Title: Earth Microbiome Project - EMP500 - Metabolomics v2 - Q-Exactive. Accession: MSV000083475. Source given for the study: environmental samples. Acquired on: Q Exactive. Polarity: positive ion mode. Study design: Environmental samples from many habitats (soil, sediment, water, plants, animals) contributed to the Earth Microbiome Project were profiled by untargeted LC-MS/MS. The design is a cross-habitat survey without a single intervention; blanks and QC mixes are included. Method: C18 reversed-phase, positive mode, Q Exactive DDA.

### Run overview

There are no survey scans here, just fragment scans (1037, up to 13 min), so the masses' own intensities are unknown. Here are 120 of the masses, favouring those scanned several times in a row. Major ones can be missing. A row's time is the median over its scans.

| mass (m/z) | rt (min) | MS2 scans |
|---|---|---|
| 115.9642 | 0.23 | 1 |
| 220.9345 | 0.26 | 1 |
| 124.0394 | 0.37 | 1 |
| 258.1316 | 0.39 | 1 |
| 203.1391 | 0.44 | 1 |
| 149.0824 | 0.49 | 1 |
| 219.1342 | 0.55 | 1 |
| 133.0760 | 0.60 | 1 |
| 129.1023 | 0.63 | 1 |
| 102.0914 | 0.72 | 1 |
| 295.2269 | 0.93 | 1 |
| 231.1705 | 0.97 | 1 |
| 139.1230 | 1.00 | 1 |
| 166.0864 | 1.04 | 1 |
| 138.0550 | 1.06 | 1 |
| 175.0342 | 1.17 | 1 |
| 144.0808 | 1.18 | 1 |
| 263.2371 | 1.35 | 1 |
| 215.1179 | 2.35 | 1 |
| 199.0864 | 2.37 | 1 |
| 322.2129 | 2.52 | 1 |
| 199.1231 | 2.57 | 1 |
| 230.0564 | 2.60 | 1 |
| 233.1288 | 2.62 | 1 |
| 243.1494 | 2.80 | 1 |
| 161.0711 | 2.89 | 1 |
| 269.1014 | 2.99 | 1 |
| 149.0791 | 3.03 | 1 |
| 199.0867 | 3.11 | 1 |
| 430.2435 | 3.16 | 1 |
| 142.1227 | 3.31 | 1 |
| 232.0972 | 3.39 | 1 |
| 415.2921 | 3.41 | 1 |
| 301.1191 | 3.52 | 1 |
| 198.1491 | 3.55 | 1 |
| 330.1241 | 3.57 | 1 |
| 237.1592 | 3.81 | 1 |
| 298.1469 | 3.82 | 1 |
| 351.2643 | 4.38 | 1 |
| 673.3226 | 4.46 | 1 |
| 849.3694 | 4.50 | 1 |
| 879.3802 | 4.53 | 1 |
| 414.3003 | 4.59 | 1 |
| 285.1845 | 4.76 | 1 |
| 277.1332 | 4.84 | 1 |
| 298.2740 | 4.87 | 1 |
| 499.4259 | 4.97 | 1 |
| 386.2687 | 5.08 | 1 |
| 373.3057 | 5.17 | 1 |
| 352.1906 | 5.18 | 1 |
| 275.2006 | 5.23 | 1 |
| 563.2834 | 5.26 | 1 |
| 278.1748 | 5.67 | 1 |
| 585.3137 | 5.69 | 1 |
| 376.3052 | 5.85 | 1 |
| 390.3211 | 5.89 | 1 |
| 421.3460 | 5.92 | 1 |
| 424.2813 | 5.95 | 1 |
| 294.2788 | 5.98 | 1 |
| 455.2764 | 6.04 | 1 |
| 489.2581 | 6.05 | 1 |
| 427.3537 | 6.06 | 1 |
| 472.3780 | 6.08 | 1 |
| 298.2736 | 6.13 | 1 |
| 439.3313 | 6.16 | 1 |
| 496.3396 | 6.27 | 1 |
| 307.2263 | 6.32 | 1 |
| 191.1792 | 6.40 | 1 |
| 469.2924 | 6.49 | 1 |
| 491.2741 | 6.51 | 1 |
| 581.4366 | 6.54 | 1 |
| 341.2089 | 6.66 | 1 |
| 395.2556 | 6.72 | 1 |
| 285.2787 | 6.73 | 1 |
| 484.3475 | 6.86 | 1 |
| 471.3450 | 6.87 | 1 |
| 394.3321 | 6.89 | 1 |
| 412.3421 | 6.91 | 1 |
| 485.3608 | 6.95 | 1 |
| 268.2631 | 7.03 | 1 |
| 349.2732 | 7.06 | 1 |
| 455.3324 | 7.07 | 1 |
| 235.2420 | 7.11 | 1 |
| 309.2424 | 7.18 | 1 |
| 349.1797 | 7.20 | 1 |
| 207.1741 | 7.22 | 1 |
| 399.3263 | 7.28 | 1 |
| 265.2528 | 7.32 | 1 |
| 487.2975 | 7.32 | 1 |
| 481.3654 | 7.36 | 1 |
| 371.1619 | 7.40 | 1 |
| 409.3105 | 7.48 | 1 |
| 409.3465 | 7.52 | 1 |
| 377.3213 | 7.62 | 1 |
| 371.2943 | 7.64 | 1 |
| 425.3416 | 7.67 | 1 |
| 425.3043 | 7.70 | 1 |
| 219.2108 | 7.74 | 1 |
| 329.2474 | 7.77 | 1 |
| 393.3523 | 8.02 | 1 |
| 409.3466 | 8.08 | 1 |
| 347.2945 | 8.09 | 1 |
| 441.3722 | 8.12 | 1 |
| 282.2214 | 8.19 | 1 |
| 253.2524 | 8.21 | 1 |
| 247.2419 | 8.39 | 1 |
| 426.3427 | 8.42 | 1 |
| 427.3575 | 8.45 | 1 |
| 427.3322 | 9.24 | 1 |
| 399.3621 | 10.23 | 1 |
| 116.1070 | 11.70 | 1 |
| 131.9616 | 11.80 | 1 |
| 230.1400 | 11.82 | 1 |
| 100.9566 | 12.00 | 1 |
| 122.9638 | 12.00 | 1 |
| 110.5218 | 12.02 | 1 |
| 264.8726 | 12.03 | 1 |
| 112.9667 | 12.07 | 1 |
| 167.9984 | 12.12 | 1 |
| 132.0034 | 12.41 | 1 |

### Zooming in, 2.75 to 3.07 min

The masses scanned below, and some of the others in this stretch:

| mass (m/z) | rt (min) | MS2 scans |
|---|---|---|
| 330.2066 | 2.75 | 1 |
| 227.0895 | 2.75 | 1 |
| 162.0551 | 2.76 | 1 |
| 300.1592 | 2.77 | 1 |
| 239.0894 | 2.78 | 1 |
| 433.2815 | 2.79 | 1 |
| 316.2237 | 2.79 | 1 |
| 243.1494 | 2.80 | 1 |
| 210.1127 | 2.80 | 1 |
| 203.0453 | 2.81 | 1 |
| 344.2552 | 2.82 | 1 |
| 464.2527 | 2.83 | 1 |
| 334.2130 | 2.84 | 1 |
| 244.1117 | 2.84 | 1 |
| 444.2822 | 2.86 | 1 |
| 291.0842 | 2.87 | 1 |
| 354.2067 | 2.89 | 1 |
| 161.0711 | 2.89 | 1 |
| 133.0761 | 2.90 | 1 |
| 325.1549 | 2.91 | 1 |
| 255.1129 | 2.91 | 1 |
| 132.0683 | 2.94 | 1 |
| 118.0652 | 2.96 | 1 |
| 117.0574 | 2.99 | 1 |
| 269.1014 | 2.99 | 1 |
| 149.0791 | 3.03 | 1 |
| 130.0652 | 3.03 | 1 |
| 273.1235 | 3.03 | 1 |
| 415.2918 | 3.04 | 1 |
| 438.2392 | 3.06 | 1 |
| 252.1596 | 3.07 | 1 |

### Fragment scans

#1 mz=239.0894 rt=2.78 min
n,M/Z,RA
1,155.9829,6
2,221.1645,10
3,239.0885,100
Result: Ion formula probably C10H16NaO5+. Another ion of the same compound would help confirm this.

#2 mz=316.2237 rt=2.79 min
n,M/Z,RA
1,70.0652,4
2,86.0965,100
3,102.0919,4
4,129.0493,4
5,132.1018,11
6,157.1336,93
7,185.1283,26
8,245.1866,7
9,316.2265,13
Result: Likely formula C15H29N3O4 ([M+H]+, ion C15H30N3O4+).
Fragment ions: 316.2265 = precursor | 245.1866 = C12H25N2O3+ | 185.1283 = C9H17N2O2+ | 157.1336 = C8H17N2O+ | 132.1018 = C6H14NO2+ | 86.0965 = C5H12N+ | 70.0652 = C4H8N+
Ranked candidates for C15H29N3O4 [M+H]+: Ala-Ile-Ile, CCC(C)C(NC(=O)C(NC(=O)C(C)N)C(C)CC)C(=O)O, p=0.08 | Ala-Ile-Leu, CCC(C)C(NC(=O)C(C)N)C(=O)NC(CC(C)C)C(=O)O, p=0.06 | Ala-Leu-Ile, CCC(C)C(NC(=O)C(CC(C)C)NC(=O)C(C)N)C(=O)O, p=0.05 | Ala-Leu-Leu, CC(C)CC(NC(=O)C(CC(C)C)NC(=O)C(C)N)C(=O)O, p=0.03 | not listed, p=0.78

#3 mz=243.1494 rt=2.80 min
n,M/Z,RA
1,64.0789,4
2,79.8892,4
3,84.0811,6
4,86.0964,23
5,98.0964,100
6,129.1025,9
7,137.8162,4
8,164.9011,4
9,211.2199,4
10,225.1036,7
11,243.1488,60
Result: Likely formula C15H18N2O ([M+H]+, ion C15H19N2O+).
Fragment ions: 243.1488 = precursor | 129.1025 = C6H13N2O+ | 98.0964 = C6H12N+ | 86.0964 = C5H12N+ | 84.0811 = C5H10N+

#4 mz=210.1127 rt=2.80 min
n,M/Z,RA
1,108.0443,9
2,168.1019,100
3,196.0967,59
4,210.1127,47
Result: Likely formula C11H15NO3 ([M+H]+, ion C11H16NO3+).
Fragment ions: 210.1127 = precursor | 196.0967 = C10H14NO3+ | 168.1019 = C9H14NO2+ | 108.0443 = C6H6NO+

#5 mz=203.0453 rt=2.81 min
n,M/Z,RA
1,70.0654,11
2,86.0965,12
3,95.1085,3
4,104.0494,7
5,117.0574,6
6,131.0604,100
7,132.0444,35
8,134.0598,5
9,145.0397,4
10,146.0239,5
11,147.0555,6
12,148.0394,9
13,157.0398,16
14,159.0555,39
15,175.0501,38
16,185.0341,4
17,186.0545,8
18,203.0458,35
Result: Ion formula C10H7N2O3+; adduct and structure open.
Fragment ions: 203.0458 = precursor | 175.0501 = C9H7N2O2+ | 159.0555 = C9H7N2O+ | 157.0398 = C9H5N2O+ | 148.0394 = C8H6NO2+ | 147.0555 = C8H7N2O+ | 132.0444 = C8H6NO+ | 131.0604 = C8H7N2+ | 104.0494 = C7H6N+
Ranked candidates for C10H6N2O3 [M+H]+: 1,5-dihydro-[1,3]oxazino[5,4-b]indole-2,4-dione, O=c1[nH]c2c([nH]c3ccccc32)c(=O)o1, p=0.18 | not listed, p=0.82

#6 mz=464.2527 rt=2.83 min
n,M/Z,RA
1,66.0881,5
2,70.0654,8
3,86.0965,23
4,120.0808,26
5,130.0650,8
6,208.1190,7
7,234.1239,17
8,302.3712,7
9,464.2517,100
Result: Likely formula C25H35N3O4 ([M+Na]+, ion C25H35N3NaO4+). Another ion of the same compound would help confirm this.
Fragment ions: 464.2517 = precursor | 234.1239 = C12H16N3O2+ | 130.0650 = C9H8N+ | 120.0808 = C8H10N+ | 86.0965 = C5H12N+ | 70.0654 = C4H8N+

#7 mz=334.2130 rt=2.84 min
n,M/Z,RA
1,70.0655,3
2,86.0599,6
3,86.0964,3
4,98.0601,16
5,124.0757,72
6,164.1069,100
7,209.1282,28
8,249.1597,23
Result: Likely formula C18H27N3O3 ([M+H]+, ion C18H28N3O3+).
Fragment ions: 249.1597 = C14H21N2O2+ | 209.1282 = C11H17N2O2+ | 164.1069 = C10H14NO+ | 124.0757 = C7H10NO+ | 98.0601 = C5H8NO+ | 86.0599 = C4H8NO+
Ranked candidates for C18H27N3O3 [M+H]+: O=C1CCCN1C=CCC(CCN1CCCC1=O)N1CCCC1=O (in silico), p=0.07 | O=C1CCCN1C1CC(N2CCCC2=O)CC(N2CCCC2=O)C1 (in silico), p=0.03 | not listed, p=0.90

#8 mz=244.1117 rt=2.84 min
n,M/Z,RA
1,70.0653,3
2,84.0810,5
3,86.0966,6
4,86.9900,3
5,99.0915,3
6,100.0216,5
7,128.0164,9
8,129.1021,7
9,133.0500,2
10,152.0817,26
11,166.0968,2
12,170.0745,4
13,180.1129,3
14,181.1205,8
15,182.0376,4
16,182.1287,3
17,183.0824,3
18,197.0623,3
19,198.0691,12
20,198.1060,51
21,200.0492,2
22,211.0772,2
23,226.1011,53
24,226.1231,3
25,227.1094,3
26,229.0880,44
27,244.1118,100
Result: Likely formula C10H17N3O2S ([M+H]+, ion C10H18N3O2S+).
Fragment ions: 244.1118 = precursor | 229.0880 = C9H15N3O2S+• | 226.1011 = C10H16N3OS+ | 200.0492 = C7H10N3O2S+ | 198.1060 = C9H16N3S+ | 198.0691 = C8H12N3OS+ | 182.1287 = C9H16N3O+ | 182.0376 = C7H8N3OS+ | 181.1205 = C9H15N3O+• | 180.1129 = C9H14N3O+ | 170.0745 = C7H12N3S+ | 166.0968 = C8H12N3O+ | 152.0817 = C7H10N3O+ | 129.1021 = C6H13N2O+ | 128.0164 = C5H6NOS+ | 100.0216 = C4H6NS+ | 99.0915 = C5H11N2+ | 86.9900 = C3H3OS+ | 86.0966 = C5H12N+ | 84.0810 = C5H10N+ | 70.0653 = C4H8N+

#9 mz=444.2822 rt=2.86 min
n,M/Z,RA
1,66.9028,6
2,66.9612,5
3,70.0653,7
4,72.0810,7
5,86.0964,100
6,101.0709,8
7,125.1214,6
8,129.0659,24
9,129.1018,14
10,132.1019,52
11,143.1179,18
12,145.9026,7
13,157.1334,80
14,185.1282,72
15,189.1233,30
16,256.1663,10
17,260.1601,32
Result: Likely formula C20H37N5O6 ([M+H]+, ion C20H38N5O6+).
Fragment ions: 260.1601 = C11H22N3O4+ | 256.1663 = C12H22N3O3+ | 189.1233 = C8H17N2O3+ | 185.1282 = C9H17N2O2+ | 157.1334 = C8H17N2O+ | 143.1179 = C7H15N2O+ | 132.1019 = C6H14NO2+ | 129.1018 = C6H13N2O+ | 129.0659 = C5H9N2O2+ | 101.0709 = C4H9N2O+ | 86.0964 = C5H12N+ | 72.0810 = C4H10N+ | 70.0653 = C4H8N+

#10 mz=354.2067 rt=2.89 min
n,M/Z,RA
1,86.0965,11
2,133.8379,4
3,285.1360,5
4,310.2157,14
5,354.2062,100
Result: Ion formula probably C22H28NO3+.
Fragment ions: 354.2062 = precursor | 310.2157 = C21H28NO+ | 285.1360 = C17H19NO3+• | 86.0965 = C5H12N+

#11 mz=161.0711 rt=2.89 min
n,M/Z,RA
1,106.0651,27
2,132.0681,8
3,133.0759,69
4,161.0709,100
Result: Likely formula C9H8N2O ([M+H]+, ion C9H9N2O+).
Fragment ions: 161.0709 = precursor | 133.0759 = C8H9N2+ | 132.0681 = C8H8N2+• | 106.0651 = C7H8N+
Ranked candidates for C9H8N2O [M+H]+: N-(1H-indol-3-yl)formamide, O=CNc1c[nH]c2ccccc12, p=0.20 | 4-(1,3-oxazol-5-yl)aniline, Nc1ccc(-c2cnco2)cc1, p=0.04 | not listed, p=0.76

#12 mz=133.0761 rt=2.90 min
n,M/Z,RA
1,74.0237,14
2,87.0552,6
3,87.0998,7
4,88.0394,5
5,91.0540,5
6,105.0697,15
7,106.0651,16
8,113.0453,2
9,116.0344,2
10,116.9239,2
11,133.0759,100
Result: Likely formula C8H8N2 ([M+H]+, ion C8H9N2+).

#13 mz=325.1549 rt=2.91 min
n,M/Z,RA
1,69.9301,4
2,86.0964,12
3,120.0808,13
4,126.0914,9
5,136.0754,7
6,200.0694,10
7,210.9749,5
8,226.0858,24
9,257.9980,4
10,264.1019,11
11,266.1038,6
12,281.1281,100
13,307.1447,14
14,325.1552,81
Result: Ion formula C19H21N2O3+; adduct and structure open.
Fragment ions: 325.1552 = precursor | 307.1447 = C19H19N2O2+ | 281.1281 = C17H17N2O2+ | 264.1019 = C17H14NO2+ | 226.0858 = C14H12NO2+ | 136.0754 = C8H10NO+ | 126.0914 = C7H12NO+ | 120.0808 = C8H10N+ | 86.0964 = C5H12N+

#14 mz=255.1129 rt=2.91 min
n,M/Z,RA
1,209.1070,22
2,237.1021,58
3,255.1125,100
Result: Likely formula C15H14N2O2 ([M+H]+, ion C15H15N2O2+).
Fragment ions: 255.1125 = precursor | 237.1021 = C15H13N2O+ | 209.1070 = C14H13N2+

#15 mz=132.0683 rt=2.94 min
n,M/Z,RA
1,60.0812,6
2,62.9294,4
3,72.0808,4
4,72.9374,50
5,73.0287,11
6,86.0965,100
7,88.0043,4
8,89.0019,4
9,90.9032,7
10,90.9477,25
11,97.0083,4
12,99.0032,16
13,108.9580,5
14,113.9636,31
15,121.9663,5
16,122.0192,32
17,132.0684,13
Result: Unknown.

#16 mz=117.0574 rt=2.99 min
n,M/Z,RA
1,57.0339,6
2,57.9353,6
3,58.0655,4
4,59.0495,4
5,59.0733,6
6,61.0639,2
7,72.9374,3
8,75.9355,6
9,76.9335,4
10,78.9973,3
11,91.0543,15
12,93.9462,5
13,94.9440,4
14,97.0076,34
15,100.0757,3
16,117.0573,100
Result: No confident match or formula.

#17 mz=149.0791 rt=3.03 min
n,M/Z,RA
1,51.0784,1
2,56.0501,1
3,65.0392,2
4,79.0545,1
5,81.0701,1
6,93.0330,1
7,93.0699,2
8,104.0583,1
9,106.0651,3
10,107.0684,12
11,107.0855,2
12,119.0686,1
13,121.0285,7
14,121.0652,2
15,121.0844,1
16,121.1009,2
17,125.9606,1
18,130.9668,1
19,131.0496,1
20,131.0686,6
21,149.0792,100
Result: Ion formula C9H10NO+; adduct and structure open. The selected precursor is its M+1 isotope peak.

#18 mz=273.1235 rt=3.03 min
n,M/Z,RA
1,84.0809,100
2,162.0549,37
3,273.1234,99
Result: Likely formula C15H16N2O3 ([M+H]+, ion C15H17N2O3+).
Fragment ions: 273.1234 = precursor | 162.0549 = C9H8NO2+ | 84.0809 = C5H10N+
Ranked candidates for C15H16N2O3 [M+H]+: 1-amino-N-(2-oxochromen-6-yl)cyclopentane-1-carboxamide, NC1(C(=O)Nc2ccc3oc(=O)ccc3c2)CCCC1, p=0.24 | not listed, p=0.76

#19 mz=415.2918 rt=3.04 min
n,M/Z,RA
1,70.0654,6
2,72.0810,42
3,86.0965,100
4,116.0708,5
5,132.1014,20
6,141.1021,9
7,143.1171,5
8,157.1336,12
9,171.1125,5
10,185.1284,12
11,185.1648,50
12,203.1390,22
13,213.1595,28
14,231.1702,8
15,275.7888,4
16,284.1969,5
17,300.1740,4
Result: Likely formula C20H38N4O5 ([M+H]+, ion C20H39N4O5+). Class: Polypeptides.
Fragment ions: 284.1969 = C14H26N3O3+ | 231.1702 = C11H23N2O3+ | 213.1595 = C11H21N2O2+ | 203.1390 = C9H19N2O3+ | 185.1648 = C10H21N2O+ | 185.1284 = C9H17N2O2+ | 171.1125 = C8H15N2O2+ | 157.1336 = C8H17N2O+ | 143.1171 = C7H15N2O+ | 141.1021 = C7H13N2O+ | 132.1014 = C6H14NO2+ | 116.0708 = C5H10NO2+ | 86.0965 = C5H12N+ | 72.0810 = C4H10N+ | 70.0654 = C4H8N+

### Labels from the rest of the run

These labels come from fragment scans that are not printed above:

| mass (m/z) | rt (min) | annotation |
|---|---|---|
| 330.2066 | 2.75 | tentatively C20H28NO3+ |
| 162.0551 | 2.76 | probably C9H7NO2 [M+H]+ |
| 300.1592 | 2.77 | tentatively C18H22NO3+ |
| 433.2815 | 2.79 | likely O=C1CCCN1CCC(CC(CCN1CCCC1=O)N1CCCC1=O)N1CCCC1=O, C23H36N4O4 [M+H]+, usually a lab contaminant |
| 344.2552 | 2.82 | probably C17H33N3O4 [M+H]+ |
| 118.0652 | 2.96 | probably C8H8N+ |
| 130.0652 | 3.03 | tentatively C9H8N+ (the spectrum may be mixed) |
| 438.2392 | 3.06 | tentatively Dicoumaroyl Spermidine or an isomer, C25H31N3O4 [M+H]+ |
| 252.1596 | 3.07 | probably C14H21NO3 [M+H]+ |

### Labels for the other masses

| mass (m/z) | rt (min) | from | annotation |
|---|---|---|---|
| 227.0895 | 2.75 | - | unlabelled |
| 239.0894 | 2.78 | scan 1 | tentatively C10H16NaO5+ |
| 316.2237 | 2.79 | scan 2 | probably C15H29N3O4 [M+H]+ |
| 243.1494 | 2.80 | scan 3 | probably C15H18N2O [M+H]+ |
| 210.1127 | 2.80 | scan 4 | probably C11H15NO3 [M+H]+ |
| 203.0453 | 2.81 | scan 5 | C10H7N2O3+ |
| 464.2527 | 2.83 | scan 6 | probably C25H35N3O4 [M+Na]+ |
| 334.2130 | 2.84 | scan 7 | probably C18H27N3O3 [M+H]+ |
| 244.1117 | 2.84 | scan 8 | probably C10H17N3O2S [M+H]+ |
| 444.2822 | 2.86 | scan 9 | probably C20H37N5O6 [M+H]+ |
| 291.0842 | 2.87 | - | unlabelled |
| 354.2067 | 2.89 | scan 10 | tentatively C22H28NO3+ |
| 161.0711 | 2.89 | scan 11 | probably C9H8N2O [M+H]+ |
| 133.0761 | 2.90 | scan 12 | probably C8H8N2 [M+H]+ |
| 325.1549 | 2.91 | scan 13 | C19H21N2O3+ |
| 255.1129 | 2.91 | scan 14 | probably C15H14N2O2 [M+H]+ |
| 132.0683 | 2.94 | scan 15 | unlabelled |
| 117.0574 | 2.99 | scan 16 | unlabelled |
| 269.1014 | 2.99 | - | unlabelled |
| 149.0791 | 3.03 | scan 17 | perhaps an isotope peak of C9H10NO+ |
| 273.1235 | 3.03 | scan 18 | probably C15H16N2O3 [M+H]+ |
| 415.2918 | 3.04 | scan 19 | probably C20H38N4O5 [M+H]+ |